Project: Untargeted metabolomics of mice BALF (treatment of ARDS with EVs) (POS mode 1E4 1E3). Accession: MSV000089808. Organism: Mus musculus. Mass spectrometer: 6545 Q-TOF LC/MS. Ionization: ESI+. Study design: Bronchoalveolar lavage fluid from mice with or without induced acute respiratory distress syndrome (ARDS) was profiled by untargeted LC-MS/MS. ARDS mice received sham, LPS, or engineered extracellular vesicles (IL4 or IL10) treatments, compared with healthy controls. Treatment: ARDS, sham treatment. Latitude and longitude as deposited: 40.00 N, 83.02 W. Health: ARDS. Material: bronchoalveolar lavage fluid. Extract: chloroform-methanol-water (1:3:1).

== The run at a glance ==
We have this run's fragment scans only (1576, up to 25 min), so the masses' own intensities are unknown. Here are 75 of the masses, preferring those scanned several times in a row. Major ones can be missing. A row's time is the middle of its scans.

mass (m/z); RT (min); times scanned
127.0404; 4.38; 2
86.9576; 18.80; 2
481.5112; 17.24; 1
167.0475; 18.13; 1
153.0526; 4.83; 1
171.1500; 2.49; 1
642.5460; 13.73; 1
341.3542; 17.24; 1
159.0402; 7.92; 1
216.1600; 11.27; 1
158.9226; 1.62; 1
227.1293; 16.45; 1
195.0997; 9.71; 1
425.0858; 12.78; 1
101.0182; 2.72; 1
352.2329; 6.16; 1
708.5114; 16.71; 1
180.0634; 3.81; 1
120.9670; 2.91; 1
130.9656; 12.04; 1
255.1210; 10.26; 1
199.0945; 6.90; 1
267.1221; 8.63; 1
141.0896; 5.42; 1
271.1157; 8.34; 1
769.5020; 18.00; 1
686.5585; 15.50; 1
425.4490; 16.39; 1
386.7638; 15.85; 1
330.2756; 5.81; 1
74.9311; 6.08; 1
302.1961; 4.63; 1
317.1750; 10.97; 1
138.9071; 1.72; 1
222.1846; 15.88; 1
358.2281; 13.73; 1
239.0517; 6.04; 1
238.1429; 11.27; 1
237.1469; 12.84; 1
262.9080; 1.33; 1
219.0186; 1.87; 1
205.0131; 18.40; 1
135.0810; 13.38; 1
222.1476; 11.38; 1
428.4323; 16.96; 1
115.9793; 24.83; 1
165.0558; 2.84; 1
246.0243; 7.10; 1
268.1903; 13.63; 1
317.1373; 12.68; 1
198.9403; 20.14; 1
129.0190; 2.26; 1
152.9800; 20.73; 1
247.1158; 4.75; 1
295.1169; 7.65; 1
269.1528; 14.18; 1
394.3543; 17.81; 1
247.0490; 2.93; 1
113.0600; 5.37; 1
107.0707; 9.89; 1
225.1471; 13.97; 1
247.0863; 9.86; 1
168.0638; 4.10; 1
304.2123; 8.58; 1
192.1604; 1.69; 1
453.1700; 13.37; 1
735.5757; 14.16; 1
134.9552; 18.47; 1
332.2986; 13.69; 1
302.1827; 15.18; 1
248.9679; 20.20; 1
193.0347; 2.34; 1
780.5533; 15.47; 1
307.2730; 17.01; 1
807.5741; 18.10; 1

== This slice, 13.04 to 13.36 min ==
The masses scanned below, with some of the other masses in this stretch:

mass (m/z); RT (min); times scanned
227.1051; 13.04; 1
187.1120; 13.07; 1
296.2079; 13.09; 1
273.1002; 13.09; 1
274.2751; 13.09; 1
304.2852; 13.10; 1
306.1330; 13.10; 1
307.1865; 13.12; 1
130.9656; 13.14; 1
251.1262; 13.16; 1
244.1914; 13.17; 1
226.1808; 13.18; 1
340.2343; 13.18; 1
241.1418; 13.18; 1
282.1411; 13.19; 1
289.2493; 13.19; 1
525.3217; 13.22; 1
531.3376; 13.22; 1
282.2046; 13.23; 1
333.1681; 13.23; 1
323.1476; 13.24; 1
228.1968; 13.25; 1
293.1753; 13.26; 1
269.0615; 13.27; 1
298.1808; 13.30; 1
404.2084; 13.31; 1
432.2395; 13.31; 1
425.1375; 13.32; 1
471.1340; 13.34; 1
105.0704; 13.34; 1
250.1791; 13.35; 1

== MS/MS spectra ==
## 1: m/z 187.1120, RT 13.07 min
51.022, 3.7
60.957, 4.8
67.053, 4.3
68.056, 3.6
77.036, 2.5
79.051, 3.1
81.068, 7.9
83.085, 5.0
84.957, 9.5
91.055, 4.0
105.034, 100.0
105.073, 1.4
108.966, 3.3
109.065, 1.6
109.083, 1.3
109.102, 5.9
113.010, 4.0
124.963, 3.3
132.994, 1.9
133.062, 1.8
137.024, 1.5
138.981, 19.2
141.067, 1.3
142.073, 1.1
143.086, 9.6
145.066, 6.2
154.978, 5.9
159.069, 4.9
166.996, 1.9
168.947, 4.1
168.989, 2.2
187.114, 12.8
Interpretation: C13H15O+; most likely C13H14O as [M+H]+. No structure assigned.
Annotated peaks:
  187.114: C13H15O+ precursor
  145.066: C10H9O+ loss of C3H6
  143.086: C11H11+ loss of C2H4O
  105.034: C7H5O+ loss of C6H10
  91.055: C7H7+ loss of C6H8O
  83.085: C6H11+

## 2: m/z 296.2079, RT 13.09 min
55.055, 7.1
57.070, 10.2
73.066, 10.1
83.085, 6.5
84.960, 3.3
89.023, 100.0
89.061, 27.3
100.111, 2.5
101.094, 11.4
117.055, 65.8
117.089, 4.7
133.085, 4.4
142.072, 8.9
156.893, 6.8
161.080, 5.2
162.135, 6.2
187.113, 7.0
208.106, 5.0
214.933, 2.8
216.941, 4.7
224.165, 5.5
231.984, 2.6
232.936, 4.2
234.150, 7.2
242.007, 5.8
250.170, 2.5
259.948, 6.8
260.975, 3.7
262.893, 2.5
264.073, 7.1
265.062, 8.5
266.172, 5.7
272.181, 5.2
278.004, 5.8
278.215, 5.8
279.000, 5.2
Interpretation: Best ion formula, uncertain: C13H30NO6+.
Annotated peaks:
  224.165: C13H22NO2+
  133.085: C6H13O3+
  117.055: C5H9O3+
  89.023: C3H5O3+
  83.085: C6H11+
  73.066: C4H9O+
  57.070: C4H9+
  55.055: C4H7+

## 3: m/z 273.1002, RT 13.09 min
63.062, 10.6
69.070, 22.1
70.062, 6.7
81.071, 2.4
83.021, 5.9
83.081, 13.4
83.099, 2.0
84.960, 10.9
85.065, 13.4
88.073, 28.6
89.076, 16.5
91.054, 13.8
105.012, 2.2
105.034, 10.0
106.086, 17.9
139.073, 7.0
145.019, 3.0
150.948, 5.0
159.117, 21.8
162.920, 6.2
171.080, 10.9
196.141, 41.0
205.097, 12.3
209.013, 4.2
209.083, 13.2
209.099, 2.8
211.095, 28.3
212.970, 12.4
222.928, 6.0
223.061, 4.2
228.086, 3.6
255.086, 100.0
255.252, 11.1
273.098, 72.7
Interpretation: Losses from the precursor: CH2O2 + H2O to 209.083. Formula: undetermined. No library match.

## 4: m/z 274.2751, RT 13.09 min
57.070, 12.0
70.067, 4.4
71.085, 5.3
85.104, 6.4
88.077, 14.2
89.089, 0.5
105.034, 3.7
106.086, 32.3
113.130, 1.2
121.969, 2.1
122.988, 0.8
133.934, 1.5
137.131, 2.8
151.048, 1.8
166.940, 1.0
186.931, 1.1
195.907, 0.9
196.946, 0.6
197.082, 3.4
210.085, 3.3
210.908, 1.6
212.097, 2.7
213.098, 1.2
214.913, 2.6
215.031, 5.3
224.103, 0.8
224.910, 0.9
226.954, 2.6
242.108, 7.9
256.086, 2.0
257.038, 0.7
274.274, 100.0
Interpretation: C16H36NO2+; most likely C16H35NO2 as [M+H]+. No structure assigned.
Annotated peaks:
  274.274: C16H36NO2+ precursor
  106.086: C4H12NO2+
  88.077: C4H10NO+
  71.085: C5H11+
  57.070: C4H9+
Structure candidates, most likely first:
  Lauryldiethanolamine, CCCCCCCCCCCCN(CCO)CCO as [M+H]+, p=0.26
  Palmitic acid, CCCCCCCCCCCCCCCC(=O)O as [M+NH4]+, p=0.11
  Methyl pentadecanoate, CCCCCCCCCCCCCCC(=O)OC as [M+NH4]+, p=0.03
  something else, p=0.60

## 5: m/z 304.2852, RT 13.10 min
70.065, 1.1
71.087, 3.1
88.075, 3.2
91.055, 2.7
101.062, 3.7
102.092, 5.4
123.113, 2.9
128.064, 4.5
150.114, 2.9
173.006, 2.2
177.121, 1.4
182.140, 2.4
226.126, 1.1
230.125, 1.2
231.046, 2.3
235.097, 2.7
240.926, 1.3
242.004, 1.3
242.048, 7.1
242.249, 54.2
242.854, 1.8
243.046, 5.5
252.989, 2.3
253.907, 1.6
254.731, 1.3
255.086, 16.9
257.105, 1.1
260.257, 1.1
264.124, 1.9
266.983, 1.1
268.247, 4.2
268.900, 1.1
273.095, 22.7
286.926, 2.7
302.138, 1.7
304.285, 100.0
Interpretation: C17H38NO3+; most likely C17H37NO3 as [M+H]+. No structure assigned.
Annotated peaks:
  304.285: C17H38NO3+ precursor
  242.249: C15H32NO+ loss of C2H6O2
  102.092: C5H12NO+
Structure candidates for C17H37NO3 [M+H]+, most likely first:
  CCCCCCCCCCCN(CCO)CCOCCO (in silico), p=0.10
  something else, p=0.90

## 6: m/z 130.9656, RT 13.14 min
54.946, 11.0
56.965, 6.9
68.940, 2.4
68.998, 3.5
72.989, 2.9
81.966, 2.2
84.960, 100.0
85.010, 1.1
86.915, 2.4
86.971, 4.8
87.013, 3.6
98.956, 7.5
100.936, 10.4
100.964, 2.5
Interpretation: Likely inorganic or metal-containing ion.

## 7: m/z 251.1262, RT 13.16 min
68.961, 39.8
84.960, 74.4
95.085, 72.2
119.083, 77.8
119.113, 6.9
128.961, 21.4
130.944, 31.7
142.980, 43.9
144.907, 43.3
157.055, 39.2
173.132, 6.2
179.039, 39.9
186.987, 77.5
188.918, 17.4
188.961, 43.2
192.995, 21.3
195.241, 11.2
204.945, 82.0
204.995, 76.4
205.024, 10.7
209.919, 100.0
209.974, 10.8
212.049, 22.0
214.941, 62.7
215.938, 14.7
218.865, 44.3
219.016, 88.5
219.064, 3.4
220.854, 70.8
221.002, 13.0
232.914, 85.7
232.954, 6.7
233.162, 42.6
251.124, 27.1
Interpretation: Losses from the precursor: C5H8O4 to 119.083. Formula: undetermined. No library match.

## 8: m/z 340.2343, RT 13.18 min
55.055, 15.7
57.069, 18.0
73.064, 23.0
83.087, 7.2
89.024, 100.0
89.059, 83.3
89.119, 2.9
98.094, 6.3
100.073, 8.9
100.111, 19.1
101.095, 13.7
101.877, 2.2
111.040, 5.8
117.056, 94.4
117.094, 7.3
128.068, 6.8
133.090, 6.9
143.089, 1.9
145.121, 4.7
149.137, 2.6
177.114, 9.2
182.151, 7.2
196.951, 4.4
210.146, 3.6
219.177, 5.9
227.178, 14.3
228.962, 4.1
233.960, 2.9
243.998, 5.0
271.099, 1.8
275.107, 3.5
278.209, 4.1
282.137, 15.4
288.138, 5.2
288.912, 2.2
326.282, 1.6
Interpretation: Best ion formula, uncertain: C15H34NO7+. This ion alone may not settle the call.
Annotated peaks:
  89.059: C4H9O2+
  89.024: C3H5O3+
  73.064: C4H9O+
  57.069: C4H9+
  55.055: C4H7+

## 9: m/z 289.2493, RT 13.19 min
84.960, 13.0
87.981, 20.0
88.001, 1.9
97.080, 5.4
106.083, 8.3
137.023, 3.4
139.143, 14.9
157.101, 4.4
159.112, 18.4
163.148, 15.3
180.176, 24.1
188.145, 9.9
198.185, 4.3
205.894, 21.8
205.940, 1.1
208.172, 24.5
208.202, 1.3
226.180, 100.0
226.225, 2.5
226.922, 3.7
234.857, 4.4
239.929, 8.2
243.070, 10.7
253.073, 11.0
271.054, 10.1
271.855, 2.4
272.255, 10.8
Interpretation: Best ion formula, uncertain: C15H33N2O3+.

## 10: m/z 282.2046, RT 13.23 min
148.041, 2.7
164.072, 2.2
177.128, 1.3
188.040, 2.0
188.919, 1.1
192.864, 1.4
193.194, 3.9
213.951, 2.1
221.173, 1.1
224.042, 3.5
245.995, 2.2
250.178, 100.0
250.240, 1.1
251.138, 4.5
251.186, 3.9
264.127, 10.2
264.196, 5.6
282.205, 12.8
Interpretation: Losses from the precursor: CH4O to 250.178. Tentative formulas, best first: C14H29NNaO3+, score 0.08. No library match.

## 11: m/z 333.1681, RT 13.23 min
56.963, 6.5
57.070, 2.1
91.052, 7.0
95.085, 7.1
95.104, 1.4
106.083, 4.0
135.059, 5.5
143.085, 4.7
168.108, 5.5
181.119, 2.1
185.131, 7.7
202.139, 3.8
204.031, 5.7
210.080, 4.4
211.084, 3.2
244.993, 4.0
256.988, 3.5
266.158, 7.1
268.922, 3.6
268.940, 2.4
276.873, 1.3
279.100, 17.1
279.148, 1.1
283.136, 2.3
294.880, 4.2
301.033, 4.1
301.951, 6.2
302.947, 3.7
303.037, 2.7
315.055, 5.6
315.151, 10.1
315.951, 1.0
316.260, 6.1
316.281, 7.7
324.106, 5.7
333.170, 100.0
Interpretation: Formula: undetermined. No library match.

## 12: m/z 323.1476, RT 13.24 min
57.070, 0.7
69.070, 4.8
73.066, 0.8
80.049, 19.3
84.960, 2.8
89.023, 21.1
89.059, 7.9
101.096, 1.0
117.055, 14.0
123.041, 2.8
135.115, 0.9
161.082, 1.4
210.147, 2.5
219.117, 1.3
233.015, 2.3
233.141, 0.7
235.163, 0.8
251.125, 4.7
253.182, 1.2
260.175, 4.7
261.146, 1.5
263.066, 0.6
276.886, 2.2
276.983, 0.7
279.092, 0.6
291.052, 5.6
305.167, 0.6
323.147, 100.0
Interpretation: Formula: undetermined. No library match.

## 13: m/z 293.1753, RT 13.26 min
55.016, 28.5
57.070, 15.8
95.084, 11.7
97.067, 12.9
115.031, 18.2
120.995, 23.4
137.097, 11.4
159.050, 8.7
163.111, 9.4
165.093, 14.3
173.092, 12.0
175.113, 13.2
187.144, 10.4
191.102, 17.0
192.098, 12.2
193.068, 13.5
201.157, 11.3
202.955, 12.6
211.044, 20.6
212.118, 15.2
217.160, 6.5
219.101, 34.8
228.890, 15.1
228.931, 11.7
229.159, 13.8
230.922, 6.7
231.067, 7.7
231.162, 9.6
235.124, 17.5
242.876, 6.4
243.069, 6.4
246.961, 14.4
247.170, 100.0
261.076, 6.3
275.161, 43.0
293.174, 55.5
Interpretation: Composition C17H25O4+; not identified further.

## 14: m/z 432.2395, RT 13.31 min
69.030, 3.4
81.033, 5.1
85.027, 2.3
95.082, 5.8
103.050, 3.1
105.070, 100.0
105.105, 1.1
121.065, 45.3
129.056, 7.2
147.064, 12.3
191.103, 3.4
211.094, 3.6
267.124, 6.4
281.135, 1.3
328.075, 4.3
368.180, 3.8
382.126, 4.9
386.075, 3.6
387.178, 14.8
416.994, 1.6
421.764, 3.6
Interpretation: Formula: undetermined. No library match.

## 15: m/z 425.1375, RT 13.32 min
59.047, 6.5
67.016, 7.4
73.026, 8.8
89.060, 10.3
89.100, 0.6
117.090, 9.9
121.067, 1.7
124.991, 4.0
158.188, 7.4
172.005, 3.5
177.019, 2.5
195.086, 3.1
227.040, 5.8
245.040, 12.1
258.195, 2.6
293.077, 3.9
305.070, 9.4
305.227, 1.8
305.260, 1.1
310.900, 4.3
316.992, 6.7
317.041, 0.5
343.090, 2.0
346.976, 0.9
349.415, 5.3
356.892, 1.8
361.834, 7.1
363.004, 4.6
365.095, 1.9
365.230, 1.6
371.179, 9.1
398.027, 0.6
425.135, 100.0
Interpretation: Composition C22H26KO6+; not identified further. This ion alone may not settle the call.

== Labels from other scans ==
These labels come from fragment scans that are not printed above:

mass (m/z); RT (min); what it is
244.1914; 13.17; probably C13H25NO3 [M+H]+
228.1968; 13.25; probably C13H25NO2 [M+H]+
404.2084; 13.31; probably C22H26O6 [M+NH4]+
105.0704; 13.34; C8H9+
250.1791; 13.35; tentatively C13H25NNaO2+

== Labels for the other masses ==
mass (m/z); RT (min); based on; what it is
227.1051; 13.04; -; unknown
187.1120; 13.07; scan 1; probably C13H14O [M+H]+
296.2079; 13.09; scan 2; tentatively C13H30NO6+
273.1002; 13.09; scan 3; unknown
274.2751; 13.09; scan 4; probably C16H35NO2 [M+H]+
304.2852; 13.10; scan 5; probably C17H37NO3 [M+H]+
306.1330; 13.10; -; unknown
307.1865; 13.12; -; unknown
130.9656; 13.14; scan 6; probably an inorganic or metal-containing ion
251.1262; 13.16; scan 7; unknown
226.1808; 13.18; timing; probably [M+H-H2O]+ of the molecule that gives 244.1914 (C13H25NO3)
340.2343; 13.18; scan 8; tentatively C15H34NO7+
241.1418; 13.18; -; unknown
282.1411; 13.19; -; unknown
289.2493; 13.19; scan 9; tentatively C15H33N2O3+
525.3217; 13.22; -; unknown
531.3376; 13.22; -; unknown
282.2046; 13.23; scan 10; unknown
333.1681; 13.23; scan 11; unknown
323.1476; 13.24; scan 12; unknown
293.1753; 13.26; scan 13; probably C17H25O4+
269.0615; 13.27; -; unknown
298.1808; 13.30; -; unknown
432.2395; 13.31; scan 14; unknown
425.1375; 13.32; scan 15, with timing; probably [M+K]+ of the molecule that gives 404.2084 (C22H26O6)
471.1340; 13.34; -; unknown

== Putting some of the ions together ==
- At 13.17 min, 2 masses probably come from one molecule, C13H25NO3: 244.1914 [M+H]+ and 226.1808 [M+H-H2O]+.
- At 13.31 min, 2 masses probably come from one molecule, C22H26O6: 404.2084 [M+NH4]+ and 425.1375 [M+K]+.